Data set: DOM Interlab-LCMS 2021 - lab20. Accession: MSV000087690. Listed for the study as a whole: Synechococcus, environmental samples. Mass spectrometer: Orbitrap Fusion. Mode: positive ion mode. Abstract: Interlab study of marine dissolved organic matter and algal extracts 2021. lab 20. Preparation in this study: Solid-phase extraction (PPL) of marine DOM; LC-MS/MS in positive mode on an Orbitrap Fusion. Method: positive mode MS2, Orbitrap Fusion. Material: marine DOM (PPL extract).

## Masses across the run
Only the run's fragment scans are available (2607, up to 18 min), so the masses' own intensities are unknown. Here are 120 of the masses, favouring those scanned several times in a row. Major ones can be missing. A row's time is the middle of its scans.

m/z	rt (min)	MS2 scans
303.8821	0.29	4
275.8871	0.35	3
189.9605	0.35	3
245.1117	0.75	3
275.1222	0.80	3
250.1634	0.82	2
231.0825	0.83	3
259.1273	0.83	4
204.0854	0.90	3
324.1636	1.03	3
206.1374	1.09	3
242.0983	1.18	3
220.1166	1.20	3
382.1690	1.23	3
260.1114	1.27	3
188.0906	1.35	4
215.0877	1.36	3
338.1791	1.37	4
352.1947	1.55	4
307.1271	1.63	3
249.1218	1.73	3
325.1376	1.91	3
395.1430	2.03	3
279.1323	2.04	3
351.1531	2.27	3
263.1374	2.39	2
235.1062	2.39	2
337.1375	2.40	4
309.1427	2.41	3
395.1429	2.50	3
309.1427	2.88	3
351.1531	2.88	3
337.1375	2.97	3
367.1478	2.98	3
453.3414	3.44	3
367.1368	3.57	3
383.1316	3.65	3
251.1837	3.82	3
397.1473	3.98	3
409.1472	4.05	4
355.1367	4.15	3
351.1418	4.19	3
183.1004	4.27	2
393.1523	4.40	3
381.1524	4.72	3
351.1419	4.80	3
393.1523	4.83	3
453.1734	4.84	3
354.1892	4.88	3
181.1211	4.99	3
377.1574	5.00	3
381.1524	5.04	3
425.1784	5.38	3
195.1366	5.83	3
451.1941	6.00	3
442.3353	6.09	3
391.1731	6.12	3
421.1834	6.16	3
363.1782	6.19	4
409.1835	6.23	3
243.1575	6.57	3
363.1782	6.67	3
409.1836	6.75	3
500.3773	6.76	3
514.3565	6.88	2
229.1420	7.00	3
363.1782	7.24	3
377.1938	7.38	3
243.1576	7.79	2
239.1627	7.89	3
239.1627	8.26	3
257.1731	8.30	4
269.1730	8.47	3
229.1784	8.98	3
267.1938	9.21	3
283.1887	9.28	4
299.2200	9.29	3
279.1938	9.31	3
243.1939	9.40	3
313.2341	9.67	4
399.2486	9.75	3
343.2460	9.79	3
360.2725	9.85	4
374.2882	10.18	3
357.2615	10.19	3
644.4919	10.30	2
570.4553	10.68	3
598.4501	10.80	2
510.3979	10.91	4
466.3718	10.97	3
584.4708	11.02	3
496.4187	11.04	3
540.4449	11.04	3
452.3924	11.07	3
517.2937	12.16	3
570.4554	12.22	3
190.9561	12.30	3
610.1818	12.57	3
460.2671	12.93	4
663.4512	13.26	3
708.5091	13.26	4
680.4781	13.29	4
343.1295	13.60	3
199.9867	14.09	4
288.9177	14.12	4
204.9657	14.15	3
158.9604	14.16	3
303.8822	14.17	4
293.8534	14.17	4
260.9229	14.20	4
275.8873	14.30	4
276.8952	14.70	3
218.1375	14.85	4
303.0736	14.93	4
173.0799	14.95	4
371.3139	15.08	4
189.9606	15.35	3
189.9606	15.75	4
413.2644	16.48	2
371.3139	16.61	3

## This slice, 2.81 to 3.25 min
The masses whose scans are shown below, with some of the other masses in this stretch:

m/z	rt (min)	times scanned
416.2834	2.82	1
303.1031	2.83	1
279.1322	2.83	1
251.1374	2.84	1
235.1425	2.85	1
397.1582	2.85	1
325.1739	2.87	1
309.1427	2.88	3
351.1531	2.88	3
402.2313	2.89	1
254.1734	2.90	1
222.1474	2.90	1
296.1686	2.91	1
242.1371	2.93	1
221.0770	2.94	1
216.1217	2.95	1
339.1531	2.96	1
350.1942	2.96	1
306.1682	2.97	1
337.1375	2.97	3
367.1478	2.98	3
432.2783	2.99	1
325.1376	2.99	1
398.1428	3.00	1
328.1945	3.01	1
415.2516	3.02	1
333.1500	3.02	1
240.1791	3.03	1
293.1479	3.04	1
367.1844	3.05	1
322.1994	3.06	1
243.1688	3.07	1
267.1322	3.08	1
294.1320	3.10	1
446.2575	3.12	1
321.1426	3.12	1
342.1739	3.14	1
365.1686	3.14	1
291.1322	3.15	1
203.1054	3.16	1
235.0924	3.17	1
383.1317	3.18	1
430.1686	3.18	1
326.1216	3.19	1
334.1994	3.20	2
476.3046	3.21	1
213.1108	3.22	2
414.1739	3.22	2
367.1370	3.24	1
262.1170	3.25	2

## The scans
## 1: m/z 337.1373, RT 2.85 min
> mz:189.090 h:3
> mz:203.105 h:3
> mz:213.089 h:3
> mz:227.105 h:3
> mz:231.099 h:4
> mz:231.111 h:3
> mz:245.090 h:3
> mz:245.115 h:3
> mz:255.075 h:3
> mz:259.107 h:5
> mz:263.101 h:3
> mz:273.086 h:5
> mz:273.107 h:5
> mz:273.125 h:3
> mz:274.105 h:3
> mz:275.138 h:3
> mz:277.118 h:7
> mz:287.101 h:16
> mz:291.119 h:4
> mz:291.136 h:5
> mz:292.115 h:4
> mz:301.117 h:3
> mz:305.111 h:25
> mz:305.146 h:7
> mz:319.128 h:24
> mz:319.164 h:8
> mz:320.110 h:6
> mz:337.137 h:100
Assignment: The ion is C16H21N2O6+. (p = 0.99).
Annotated peaks:
- m/z 189.090 C12H13O2+
- m/z 203.105 C13H15O2+
- m/z 213.089 C14H13O2+
- m/z 227.105 C15H15O2+
- m/z 231.099 C14H15O3+
- m/z 231.111 C13H15N2O2+
- m/z 245.090 C13H13N2O3+
- m/z 245.115 C15H17O3+
- m/z 255.075 C14H11N2O3+
- m/z 263.101 C13H15N2O4+
- m/z 273.086 C14H13N2O4+
- m/z 274.105 C15H16NO4+
- m/z 287.101 C15H15N2O4+
- m/z 292.115 C15H18NO5+
- m/z 301.117 C16H17N2O4+
- m/z 305.111 C15H17N2O5+
- m/z 320.110 C16H18NO6+
- m/z 337.137 precursor

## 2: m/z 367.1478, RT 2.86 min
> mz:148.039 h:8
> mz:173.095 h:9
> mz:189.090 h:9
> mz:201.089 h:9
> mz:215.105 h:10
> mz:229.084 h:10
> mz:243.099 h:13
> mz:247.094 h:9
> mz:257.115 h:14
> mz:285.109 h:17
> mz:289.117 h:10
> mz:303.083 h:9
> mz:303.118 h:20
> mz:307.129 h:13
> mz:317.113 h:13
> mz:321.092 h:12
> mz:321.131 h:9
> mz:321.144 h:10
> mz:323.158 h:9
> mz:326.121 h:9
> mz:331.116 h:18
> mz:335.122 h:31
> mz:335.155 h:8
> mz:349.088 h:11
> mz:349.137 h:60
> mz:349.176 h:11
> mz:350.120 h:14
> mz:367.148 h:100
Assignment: Ion C17H23N2O7+, likely [M+H]+ of C17H22N2O7; structure open. A better scan would help confirm this. (p = 0.79).
Annotated peaks:
- m/z 148.039 C8H6NO2+
- m/z 173.095 C12H13O+
- m/z 189.090 C12H13O2+
- m/z 201.089 C13H13O2+
- m/z 215.105 C14H15O2+
- m/z 229.084 C14H13O3+
- m/z 243.099 C15H15O3+
- m/z 247.094 C14H15O4+
- m/z 257.115 C16H17O3+
- m/z 289.117 C15H17N2O4+
- m/z 323.158 C16H23N2O5+
- m/z 326.121 C15H20NO7+
- m/z 349.137 C17H21N2O6+
- m/z 350.120 C17H20NO7+
- m/z 367.148 precursor

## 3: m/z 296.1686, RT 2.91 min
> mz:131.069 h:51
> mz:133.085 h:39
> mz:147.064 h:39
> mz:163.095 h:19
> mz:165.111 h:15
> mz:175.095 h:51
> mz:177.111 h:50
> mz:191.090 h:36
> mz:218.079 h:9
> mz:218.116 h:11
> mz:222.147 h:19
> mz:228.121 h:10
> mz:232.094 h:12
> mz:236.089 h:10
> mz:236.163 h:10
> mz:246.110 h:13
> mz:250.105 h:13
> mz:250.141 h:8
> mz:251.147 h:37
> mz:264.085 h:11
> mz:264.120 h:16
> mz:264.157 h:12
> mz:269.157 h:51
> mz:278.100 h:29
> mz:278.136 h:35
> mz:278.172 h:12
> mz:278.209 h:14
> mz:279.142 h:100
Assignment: The ion is C12H26NO7+. (p = 0.92).
Annotated peaks:
- m/z 131.069 C6H11O3+
- m/z 133.085 C6H13O3+
- m/z 147.064 C6H11O4+
- m/z 163.095 C7H15O4+
- m/z 165.111 C7H17O4+
- m/z 175.095 C8H15O4+
- m/z 177.111 C8H17O4+
- m/z 191.090 C8H15O5+
- m/z 228.121 C11H18NO4+
- m/z 251.147 C11H23O6+
- m/z 269.157 C11H25O7+
- m/z 279.142 C12H23O7+

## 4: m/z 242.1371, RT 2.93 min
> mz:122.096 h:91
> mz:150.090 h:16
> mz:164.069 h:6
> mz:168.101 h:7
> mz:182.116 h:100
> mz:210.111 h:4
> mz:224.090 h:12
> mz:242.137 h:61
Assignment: The ion is C12H20NO4+. (p = 1.00). Likely class: Carboxylic acids and derivatives.
Annotated peaks:
- m/z 122.096 C8H12N+
- m/z 150.090 C9H12NO+
- m/z 164.069 C9H10NO2+
- m/z 168.101 C9H14NO2+
- m/z 182.116 C10H16NO2+
- m/z 210.111 C11H16NO3+
- m/z 242.137 precursor

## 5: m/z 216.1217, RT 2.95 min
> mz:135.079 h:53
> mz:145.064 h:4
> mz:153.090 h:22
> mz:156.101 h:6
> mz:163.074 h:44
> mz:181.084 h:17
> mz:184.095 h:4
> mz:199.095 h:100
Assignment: The ion is C10H18NO4+. (p = 1.00).
Annotated peaks:
- m/z 135.079 C9H11O+
- m/z 145.064 C10H9O+
- m/z 153.090 C9H13O2+
- m/z 156.101 C8H14NO2+
- m/z 163.074 C10H11O2+
- m/z 181.084 C10H13O3+
- m/z 184.095 C9H14NO3+
- m/z 199.095 C10H15O4+

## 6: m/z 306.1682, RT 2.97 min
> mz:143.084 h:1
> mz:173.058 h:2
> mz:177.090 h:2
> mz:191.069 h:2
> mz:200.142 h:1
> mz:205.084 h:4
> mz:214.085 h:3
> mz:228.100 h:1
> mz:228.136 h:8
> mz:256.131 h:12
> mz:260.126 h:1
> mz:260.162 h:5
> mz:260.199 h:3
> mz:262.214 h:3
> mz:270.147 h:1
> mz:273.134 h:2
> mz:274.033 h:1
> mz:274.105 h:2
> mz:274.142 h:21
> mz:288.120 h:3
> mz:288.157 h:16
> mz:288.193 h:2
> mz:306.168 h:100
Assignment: Ion C17H24NO4+, likely [M+H]+ of C17H23NO4; structure open. (p = 0.88).
Candidates for C17H23NO4 [M+H]+, with the chance of each:
- 0.20 COC1CC=C2CCN3CCCC4(O)COC(=O)C=C4C23C1
- 0.06 COC1CC=C2CCN3CCCC4(CO)OC(=O)C=C4C23C1
- 0.04 CCC1=CC2CC3(OC(=O)C=C13)C1CCC(C(OC)OC)N21
- 0.03 COC(=O)CCC1CC2=CC(=O)OC23CC1N1CCCCC13 (in silico)
- 0.67 none of these
Annotated peaks:
- m/z 143.084 C11H11+
- m/z 173.058 C11H9O2+
- m/z 177.090 C11H13O2+
- m/z 191.069 C11H11O3+
- m/z 200.142 C14H18N+
- m/z 205.084 C12H13O3+
- m/z 228.100 C14H14NO2+
- m/z 228.136 C15H18NO+
- m/z 256.131 C16H18NO2+
- m/z 260.126 C15H18NO3+
- m/z 260.162 C16H22NO2+
- m/z 270.147 C17H20NO2+
- m/z 274.142 C16H20NO3+
- m/z 288.157 C17H22NO3+
- m/z 306.168 precursor

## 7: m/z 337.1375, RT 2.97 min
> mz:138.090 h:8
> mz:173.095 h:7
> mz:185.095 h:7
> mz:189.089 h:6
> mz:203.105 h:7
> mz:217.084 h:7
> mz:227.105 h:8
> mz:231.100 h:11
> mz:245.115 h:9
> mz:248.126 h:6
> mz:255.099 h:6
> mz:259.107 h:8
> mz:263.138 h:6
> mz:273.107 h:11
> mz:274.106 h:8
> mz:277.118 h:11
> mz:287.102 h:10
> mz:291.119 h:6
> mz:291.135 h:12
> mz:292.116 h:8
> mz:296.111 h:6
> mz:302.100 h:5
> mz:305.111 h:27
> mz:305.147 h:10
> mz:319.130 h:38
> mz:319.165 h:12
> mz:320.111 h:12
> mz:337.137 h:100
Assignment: Ion C16H21N2O6+, likely [M+H]+ of C16H20N2O6; structure open. (p = 0.81).
Annotated peaks:
- m/z 138.090 C8H12NO+
- m/z 173.095 C12H13O+
- m/z 185.095 C13H13O+
- m/z 189.089 C12H13O2+
- m/z 203.105 C13H15O2+
- m/z 217.084 C13H13O3+
- m/z 227.105 C15H15O2+
- m/z 231.100 C14H15O3+
- m/z 245.115 C15H17O3+
- m/z 248.126 C14H18NO3+
- m/z 263.138 C14H19N2O3+
- m/z 274.106 C15H16NO4+
- m/z 292.116 C15H18NO5+
- m/z 296.111 C14H18NO6+
- m/z 302.100 C16H16NO5+
- m/z 305.111 C15H17N2O5+
- m/z 320.111 C16H18NO6+
- m/z 337.137 precursor

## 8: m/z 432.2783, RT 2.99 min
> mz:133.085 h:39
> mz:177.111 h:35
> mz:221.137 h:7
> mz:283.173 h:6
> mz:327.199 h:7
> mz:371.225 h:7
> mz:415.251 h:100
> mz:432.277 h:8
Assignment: Likely Nonaethylene glycol, OCCOCCOCCOCCOCCOCCOCCOCCOCCO (C18H38O10, [M+NH4]+). (p = 0.89). Likely class: Organooxygen compounds.
Candidates for C18H38O10 [M+NH4]+, with the chance of each:
- 0.89 Nonaethylene glycol, OCCOCCOCCOCCOCCOCCOCCOCCOCCO
- 0.11 none of these
Annotated peaks:
- m/z 133.085 C6H13O3+ from *CCOCCOCCO
- m/z 177.111 C8H17O4+ from *CCOCCOCCOCCO
- m/z 221.137 C10H21O5+ from *CCOCCOCCOCCOCCO
- m/z 283.173 C12H27O7+ from *OCCOCCOCCOCCOCCOCCO
- m/z 327.199 C14H31O8+ from *OCCOCCOCCOCCOCCOCCOCCO
- m/z 371.225 C16H35O9+ from *OCCOCCOCCOCCOCCOCCOCCOCCO
- m/z 415.251 C18H39O10+
- m/z 432.277 precursor

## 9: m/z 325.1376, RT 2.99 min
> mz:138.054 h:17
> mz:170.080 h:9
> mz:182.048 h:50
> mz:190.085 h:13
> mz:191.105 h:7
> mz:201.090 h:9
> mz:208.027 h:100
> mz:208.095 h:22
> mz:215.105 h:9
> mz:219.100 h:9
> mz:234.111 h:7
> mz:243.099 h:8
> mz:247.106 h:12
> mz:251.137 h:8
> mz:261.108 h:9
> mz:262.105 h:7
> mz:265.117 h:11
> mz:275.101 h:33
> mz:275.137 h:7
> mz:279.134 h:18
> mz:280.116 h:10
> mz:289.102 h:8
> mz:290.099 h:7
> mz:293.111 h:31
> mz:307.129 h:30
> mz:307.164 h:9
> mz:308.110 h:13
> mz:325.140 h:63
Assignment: Precursor loses NH3 to 308.110, CH4O to 293.111, CH3NO to 280.116, C2H4O2 to 265.117. Fragments with one fitting formula: 170.080 C8H12NO3+, 138.054 C7H8NO2+.

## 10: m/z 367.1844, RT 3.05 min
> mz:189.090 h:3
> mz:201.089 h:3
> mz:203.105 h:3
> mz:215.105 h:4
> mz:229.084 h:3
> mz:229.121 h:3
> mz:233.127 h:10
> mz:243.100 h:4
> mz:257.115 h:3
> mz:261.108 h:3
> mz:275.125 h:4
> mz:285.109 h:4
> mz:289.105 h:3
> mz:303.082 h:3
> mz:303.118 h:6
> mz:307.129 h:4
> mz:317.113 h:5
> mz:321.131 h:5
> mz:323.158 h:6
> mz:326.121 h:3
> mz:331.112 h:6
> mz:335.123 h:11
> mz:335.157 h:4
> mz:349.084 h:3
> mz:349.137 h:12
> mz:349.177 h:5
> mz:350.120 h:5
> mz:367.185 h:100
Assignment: Best ion formula, uncertain: C18H27N2O6+. The call may need more than this one scan.

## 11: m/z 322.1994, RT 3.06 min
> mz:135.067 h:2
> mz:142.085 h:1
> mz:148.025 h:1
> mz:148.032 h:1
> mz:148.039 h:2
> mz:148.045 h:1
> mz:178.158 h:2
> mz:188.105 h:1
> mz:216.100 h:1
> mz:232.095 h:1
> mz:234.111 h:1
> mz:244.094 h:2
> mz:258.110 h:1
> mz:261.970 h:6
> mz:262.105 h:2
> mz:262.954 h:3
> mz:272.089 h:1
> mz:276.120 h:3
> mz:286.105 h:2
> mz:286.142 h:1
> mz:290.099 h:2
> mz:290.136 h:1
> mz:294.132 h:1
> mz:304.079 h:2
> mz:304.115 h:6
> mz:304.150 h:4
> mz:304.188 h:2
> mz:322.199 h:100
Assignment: Best ion formula, uncertain: C18H28NO4+.

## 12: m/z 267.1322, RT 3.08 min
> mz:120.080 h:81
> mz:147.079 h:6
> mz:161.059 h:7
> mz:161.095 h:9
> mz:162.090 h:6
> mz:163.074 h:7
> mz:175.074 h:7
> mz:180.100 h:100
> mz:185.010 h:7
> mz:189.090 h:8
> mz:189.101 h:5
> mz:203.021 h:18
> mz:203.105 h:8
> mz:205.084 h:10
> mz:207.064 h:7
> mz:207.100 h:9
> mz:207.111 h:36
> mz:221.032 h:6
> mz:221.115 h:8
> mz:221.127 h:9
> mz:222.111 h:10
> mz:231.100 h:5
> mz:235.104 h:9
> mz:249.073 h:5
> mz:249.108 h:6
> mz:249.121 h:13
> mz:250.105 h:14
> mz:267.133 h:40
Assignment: Ion C13H19N2O4+, likely [M+H]+ of C13H18N2O4; structure open. (p = 0.94). Likely class: Carboxylic acids and derivatives.
Annotated peaks:
- m/z 120.080 C8H10N+
- m/z 147.079 C10H11O+
- m/z 161.059 C10H9O2+
- m/z 161.095 C11H13O+
- m/z 162.090 C10H12NO+
- m/z 163.074 C10H11O2+
- m/z 175.074 C11H11O2+
- m/z 180.100 C10H14NO2+
- m/z 189.090 C12H13O2+
- m/z 189.101 C11H13N2O+
- m/z 205.084 C12H13O3+
- m/z 207.064 C11H11O4+
- m/z 207.100 C12H15O3+
- m/z 207.111 C11H15N2O2+
- m/z 221.127 C12H17N2O2+
- m/z 222.111 C12H16NO3+
- m/z 249.121 C13H17N2O3+
- m/z 250.105 C13H16NO4+
- m/z 267.133 precursor

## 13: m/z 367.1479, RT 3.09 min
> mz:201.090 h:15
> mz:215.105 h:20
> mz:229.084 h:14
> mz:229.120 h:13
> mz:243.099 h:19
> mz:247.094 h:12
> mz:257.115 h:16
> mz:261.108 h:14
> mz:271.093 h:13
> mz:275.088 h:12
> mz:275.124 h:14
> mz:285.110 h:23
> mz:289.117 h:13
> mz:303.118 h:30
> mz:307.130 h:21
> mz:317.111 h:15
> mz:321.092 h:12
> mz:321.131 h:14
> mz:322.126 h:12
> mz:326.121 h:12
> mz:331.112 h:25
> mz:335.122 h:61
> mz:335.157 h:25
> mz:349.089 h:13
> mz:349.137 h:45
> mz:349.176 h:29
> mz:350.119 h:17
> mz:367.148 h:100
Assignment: The ion is C17H23N2O7+. A better scan would help confirm this.

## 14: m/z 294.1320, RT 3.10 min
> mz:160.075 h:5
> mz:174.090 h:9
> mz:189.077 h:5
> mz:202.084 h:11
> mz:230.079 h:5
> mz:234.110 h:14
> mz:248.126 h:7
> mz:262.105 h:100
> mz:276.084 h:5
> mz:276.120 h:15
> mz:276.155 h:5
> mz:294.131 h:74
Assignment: The ion is C15H20NO5+. (p = 1.00).
Annotated peaks:
- m/z 160.075 C10H10NO+
- m/z 174.090 C11H12NO+
- m/z 202.084 C12H12NO2+
- m/z 230.079 C13H12NO3+
- m/z 234.110 C13H16NO3+
- m/z 248.126 C14H18NO3+
- m/z 262.105 C14H16NO4+
- m/z 276.120 C15H18NO4+
- m/z 294.131 precursor

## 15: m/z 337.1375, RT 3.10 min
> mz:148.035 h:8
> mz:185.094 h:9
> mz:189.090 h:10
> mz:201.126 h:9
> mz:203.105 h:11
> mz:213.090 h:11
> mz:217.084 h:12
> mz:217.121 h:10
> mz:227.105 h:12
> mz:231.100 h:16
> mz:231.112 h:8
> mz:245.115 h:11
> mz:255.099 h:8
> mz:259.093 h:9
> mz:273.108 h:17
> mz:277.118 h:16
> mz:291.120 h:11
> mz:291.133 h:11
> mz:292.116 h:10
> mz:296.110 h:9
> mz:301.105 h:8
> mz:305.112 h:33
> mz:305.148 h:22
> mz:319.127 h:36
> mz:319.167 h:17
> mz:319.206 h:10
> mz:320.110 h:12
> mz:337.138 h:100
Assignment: The ion is C16H21N2O6+. A better scan would help confirm this. (p = 0.97).
Annotated peaks:
- m/z 185.094 C13H13O+
- m/z 189.090 C12H13O2+
- m/z 201.126 C14H17O+
- m/z 203.105 C13H15O2+
- m/z 213.090 C14H13O2+
- m/z 217.084 C13H13O3+
- m/z 217.121 C14H17O2+
- m/z 227.105 C15H15O2+
- m/z 231.100 C14H15O3+
- m/z 231.112 C13H15N2O2+
- m/z 245.115 C15H17O3+
- m/z 292.116 C15H18NO5+
- m/z 296.110 C14H18NO6+
- m/z 305.112 C15H17N2O5+
- m/z 319.127 C16H19N2O5+
- m/z 320.110 C16H18NO6+
- m/z 337.138 precursor

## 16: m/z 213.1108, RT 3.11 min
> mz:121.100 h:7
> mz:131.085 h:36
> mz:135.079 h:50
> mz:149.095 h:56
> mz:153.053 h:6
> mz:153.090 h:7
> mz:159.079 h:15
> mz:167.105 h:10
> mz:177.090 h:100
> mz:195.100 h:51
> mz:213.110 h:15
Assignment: The ion is C11H17O4+. (p = 1.00).
Annotated peaks:
- m/z 121.100 C9H13+
- m/z 131.085 C10H11+
- m/z 135.079 C9H11O+
- m/z 149.095 C10H13O+
- m/z 153.053 C8H9O3+
- m/z 153.090 C9H13O2+
- m/z 159.079 C11H11O+
- m/z 167.105 C10H15O2+
- m/z 177.090 C11H13O2+
- m/z 195.100 C11H15O3+
- m/z 213.110 precursor

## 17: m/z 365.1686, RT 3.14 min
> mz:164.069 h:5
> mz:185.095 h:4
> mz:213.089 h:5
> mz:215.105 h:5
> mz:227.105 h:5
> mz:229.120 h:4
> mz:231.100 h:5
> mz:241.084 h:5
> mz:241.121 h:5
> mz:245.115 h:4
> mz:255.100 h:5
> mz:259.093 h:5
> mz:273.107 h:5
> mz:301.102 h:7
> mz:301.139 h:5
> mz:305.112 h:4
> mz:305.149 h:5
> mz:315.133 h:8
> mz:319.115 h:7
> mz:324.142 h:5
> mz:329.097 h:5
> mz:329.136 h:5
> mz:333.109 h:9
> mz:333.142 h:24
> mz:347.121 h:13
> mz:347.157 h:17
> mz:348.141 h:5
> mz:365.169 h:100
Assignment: Ion C18H25N2O6+, likely [M+H]+ of C18H24N2O6; structure open. (p = 0.73).
Annotated peaks:
- m/z 164.069 C9H10NO2+
- m/z 185.095 C13H13O+
- m/z 213.089 C14H13O2+
- m/z 215.105 C14H15O2+
- m/z 227.105 C15H15O2+
- m/z 229.120 C15H17O2+
- m/z 231.100 C14H15O3+
- m/z 241.084 C15H13O3+
- m/z 241.121 C16H17O2+
- m/z 245.115 C15H17O3+
- m/z 255.100 C16H15O3+
- m/z 319.115 C17H19O6+
- m/z 324.142 C16H22NO6+
- m/z 333.142 C17H21N2O5+
- m/z 347.157 C18H23N2O5+
- m/z 348.141 C18H22NO6+
- m/z 365.169 precursor

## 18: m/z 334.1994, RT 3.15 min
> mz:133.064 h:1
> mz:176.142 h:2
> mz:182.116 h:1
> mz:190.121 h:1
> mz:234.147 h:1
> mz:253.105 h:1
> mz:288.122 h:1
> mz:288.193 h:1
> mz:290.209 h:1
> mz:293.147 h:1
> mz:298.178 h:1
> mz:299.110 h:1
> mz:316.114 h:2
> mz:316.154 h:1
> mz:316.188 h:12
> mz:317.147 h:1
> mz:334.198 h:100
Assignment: Ion C19H28NO4+, likely [M+H]+ of C19H27NO4; structure open. (p = 0.88).
Annotated peaks:
- m/z 133.064 C9H9O+
- m/z 176.142 C12H18N+
- m/z 182.116 C10H16NO2+
- m/z 190.121 C12H16NO+
- m/z 234.147 C14H20NO2+
- m/z 288.193 C18H26NO2+
- m/z 290.209 C18H28NO2+
- m/z 298.178 C19H24NO2+
- m/z 316.188 C19H26NO3+
- m/z 334.198 precursor

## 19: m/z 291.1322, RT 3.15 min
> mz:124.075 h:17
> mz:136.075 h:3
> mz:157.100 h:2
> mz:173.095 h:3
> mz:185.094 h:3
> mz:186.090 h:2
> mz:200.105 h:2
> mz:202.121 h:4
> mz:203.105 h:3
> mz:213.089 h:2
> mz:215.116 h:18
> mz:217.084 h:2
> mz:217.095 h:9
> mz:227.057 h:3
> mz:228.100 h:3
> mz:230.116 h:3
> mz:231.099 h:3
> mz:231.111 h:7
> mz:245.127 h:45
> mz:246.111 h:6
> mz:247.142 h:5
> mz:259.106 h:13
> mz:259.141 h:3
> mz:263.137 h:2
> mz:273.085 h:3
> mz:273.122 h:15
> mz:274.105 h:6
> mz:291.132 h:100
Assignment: The ion is C15H19N2O4+. (p = 1.00).
Annotated peaks:
- m/z 124.075 C7H10NO+
- m/z 136.075 C8H10NO+
- m/z 157.100 C12H13+
- m/z 173.095 C12H13O+
- m/z 185.094 C13H13O+
- m/z 186.090 C12H12NO+
- m/z 200.105 C13H14NO+
- m/z 202.121 C13H16NO+
- m/z 203.105 C13H15O2+
- m/z 213.089 C14H13O2+
- m/z 215.116 C13H15N2O+
- m/z 217.084 C13H13O3+
- m/z 217.095 C12H13N2O2+
- m/z 228.100 C14H14NO2+
- m/z 230.116 C14H16NO2+
- m/z 231.099 C14H15O3+
- m/z 231.111 C13H15N2O2+
- m/z 245.127 C14H17N2O2+
- m/z 246.111 C14H16NO3+
- m/z 247.142 C14H19N2O2+
- m/z 259.106 C14H15N2O3+
- m/z 263.137 C14H19N2O3+
- m/z 273.122 C15H17N2O3+
- m/z 274.105 C15H16NO4+
- m/z 291.132 precursor

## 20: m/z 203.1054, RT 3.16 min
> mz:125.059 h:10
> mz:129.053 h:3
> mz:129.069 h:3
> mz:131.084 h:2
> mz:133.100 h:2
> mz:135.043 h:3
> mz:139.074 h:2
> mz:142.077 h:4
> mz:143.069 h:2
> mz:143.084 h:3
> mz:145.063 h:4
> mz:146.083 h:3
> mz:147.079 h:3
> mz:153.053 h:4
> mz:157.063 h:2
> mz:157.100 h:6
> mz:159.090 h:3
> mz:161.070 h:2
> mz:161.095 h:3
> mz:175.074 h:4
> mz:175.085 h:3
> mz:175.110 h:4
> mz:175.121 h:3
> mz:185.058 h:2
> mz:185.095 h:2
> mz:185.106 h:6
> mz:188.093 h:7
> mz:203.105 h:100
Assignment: The ion is C13H15O2+. (p = 0.99).
Annotated peaks:
- m/z 125.059 C7H9O2+
- m/z 129.069 C10H9+
- m/z 131.084 C10H11+
- m/z 133.100 C10H13+
- m/z 135.043 C8H7O2+
- m/z 139.074 C8H11O2+
- m/z 142.077 C11H10+•
- m/z 143.084 C11H11+
- m/z 145.063 C10H9O+
- m/z 147.079 C10H11O+
- m/z 157.063 C11H9O+
- m/z 157.100 C12H13+
- m/z 161.095 C11H13O+
- m/z 175.074 C11H11O2+
- m/z 175.110 C12H15O+
- m/z 185.095 C13H13O+
- m/z 203.105 precursor

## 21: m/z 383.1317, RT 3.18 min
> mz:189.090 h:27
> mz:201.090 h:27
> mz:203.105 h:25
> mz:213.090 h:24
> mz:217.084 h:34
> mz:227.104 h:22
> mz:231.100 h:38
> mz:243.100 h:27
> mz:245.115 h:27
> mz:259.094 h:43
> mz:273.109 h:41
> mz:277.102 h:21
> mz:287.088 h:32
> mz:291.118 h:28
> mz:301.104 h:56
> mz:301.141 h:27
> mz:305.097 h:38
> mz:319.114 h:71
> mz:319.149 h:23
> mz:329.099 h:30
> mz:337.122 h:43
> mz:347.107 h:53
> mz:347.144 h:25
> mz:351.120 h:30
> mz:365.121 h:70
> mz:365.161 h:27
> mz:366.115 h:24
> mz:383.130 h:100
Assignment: The ion is C18H23O9+. (p = 1.00).
Annotated peaks:
- m/z 189.090 C12H13O2+
- m/z 201.090 C13H13O2+
- m/z 203.105 C13H15O2+
- m/z 213.090 C14H13O2+
- m/z 217.084 C13H13O3+
- m/z 227.104 C15H15O2+
- m/z 231.100 C14H15O3+
- m/z 243.100 C15H15O3+
- m/z 245.115 C15H17O3+
- m/z 259.094 C15H15O4+
- m/z 301.104 C17H17O5+
- m/z 319.114 C17H19O6+
- m/z 329.099 C18H17O6+
- m/z 365.121 C18H21O8+
- m/z 383.130 precursor

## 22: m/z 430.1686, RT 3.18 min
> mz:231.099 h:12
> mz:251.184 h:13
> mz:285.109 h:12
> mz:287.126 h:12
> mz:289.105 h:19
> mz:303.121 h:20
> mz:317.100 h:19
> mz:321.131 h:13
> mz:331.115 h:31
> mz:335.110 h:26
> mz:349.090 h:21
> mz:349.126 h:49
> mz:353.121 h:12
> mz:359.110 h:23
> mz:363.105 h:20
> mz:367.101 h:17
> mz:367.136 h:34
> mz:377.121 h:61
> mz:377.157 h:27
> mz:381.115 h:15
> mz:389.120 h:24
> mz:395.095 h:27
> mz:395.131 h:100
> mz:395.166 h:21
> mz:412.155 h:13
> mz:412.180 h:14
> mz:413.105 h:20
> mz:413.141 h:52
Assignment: The ion is C19H28NO10+. (p = 1.00).
Annotated peaks:
- m/z 231.099 C14H15O3+
- m/z 285.109 C17H17O4+
- m/z 287.126 C17H19O4+
- m/z 289.105 C16H17O5+
- m/z 303.121 C17H19O5+
- m/z 317.100 C17H17O6+
- m/z 321.131 C17H21O6+
- m/z 331.115 C18H19O6+
- m/z 335.110 C17H19O7+
- m/z 349.090 C17H17O8+
- m/z 349.126 C18H21O7+
- m/z 353.121 C17H21O8+
- m/z 359.110 C19H19O7+
- m/z 363.105 C18H19O8+
- m/z 367.101 C17H19O9+
- m/z 367.136 C18H23O8+
- m/z 377.121 C19H21O8+
- m/z 381.115 C18H21O9+
- m/z 395.131 C19H23O9+
- m/z 413.141 C19H25O10+

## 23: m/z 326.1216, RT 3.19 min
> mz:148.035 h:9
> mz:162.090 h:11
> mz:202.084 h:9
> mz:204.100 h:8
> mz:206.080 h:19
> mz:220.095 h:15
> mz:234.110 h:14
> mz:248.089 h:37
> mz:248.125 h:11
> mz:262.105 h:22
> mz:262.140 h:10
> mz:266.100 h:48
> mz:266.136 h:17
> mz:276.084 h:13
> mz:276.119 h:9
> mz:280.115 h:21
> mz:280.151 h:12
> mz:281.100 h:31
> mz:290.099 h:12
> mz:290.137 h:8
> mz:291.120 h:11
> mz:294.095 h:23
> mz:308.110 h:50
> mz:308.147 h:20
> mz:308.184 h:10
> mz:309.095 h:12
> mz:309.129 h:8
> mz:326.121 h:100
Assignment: Ion C15H20NO7+, likely [M+H]+ of C15H19NO7; structure open. (p = 0.78).
Annotated peaks:
- m/z 162.090 C10H12NO+
- m/z 202.084 C12H12NO2+
- m/z 204.100 C12H14NO2+
- m/z 206.080 C11H12NO3+
- m/z 220.095 C12H14NO3+
- m/z 234.110 C13H16NO3+
- m/z 248.089 C13H14NO4+
- m/z 262.105 C14H16NO4+
- m/z 266.100 C13H16NO5+
- m/z 276.084 C14H14NO5+
- m/z 280.115 C14H18NO5+
- m/z 281.100 C14H17O6+
- m/z 290.099 C15H16NO5+
- m/z 294.095 C14H16NO6+
- m/z 308.110 C15H18NO6+
- m/z 309.095 C15H17O7+
- m/z 326.121 precursor

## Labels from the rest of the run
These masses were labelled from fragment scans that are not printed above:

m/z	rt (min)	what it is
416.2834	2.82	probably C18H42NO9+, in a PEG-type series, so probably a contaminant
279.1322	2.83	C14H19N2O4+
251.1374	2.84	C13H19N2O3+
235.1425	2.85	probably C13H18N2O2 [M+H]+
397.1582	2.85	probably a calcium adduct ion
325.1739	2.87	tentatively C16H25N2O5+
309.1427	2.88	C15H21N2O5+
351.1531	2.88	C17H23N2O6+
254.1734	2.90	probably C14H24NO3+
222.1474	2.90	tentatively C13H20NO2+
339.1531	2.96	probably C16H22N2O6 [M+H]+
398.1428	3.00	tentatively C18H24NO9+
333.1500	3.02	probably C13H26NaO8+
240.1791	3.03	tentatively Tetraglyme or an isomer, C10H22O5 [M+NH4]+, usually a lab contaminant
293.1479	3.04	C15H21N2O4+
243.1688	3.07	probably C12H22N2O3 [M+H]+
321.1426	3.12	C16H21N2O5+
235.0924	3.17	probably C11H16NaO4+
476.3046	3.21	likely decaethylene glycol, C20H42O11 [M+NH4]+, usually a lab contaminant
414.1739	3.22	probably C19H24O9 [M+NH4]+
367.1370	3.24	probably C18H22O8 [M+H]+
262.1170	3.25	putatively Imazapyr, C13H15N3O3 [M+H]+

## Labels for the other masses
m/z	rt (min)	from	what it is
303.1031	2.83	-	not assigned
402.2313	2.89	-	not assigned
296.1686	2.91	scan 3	C12H26NO7+
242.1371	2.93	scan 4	C12H20NO4+
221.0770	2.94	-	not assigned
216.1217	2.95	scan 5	C10H18NO4+
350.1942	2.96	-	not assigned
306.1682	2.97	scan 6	probably C17H23NO4 [M+H]+
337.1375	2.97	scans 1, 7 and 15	probably C16H20N2O6 [M+H]+
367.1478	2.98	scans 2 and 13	probably C17H22N2O7 [M+H]+
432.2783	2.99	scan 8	likely Nonaethylene glycol, C18H38O10 [M+NH4]+, usually a lab contaminant
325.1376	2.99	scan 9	not assigned
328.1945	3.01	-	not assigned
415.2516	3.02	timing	probably [M+H]+ of the molecule that gives 432.2783 (likely Nonaethylene glycol), usually a lab contaminant
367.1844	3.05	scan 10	tentatively C18H27N2O6+
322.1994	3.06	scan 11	tentatively C18H28NO4+
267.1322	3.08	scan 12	probably C13H18N2O4 [M+H]+
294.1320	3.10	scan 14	C15H20NO5+
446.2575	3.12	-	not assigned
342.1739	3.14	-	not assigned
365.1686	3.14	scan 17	probably C18H24N2O6 [M+H]+
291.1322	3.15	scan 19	C15H19N2O4+
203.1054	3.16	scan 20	C13H15O2+
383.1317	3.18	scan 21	C18H23O9+
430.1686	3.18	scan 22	C19H28NO10+
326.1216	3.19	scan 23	probably C15H19NO7 [M+H]+
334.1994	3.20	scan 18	probably C19H27NO4 [M+H]+
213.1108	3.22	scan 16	C11H17O4+

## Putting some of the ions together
- At 2.99 min, 2 masses probably come from one molecule, likely Nonaethylene glycol (C18H38O10), usually a lab contaminant: 432.2783 [M+NH4]+ and 415.2516 [M+H]+.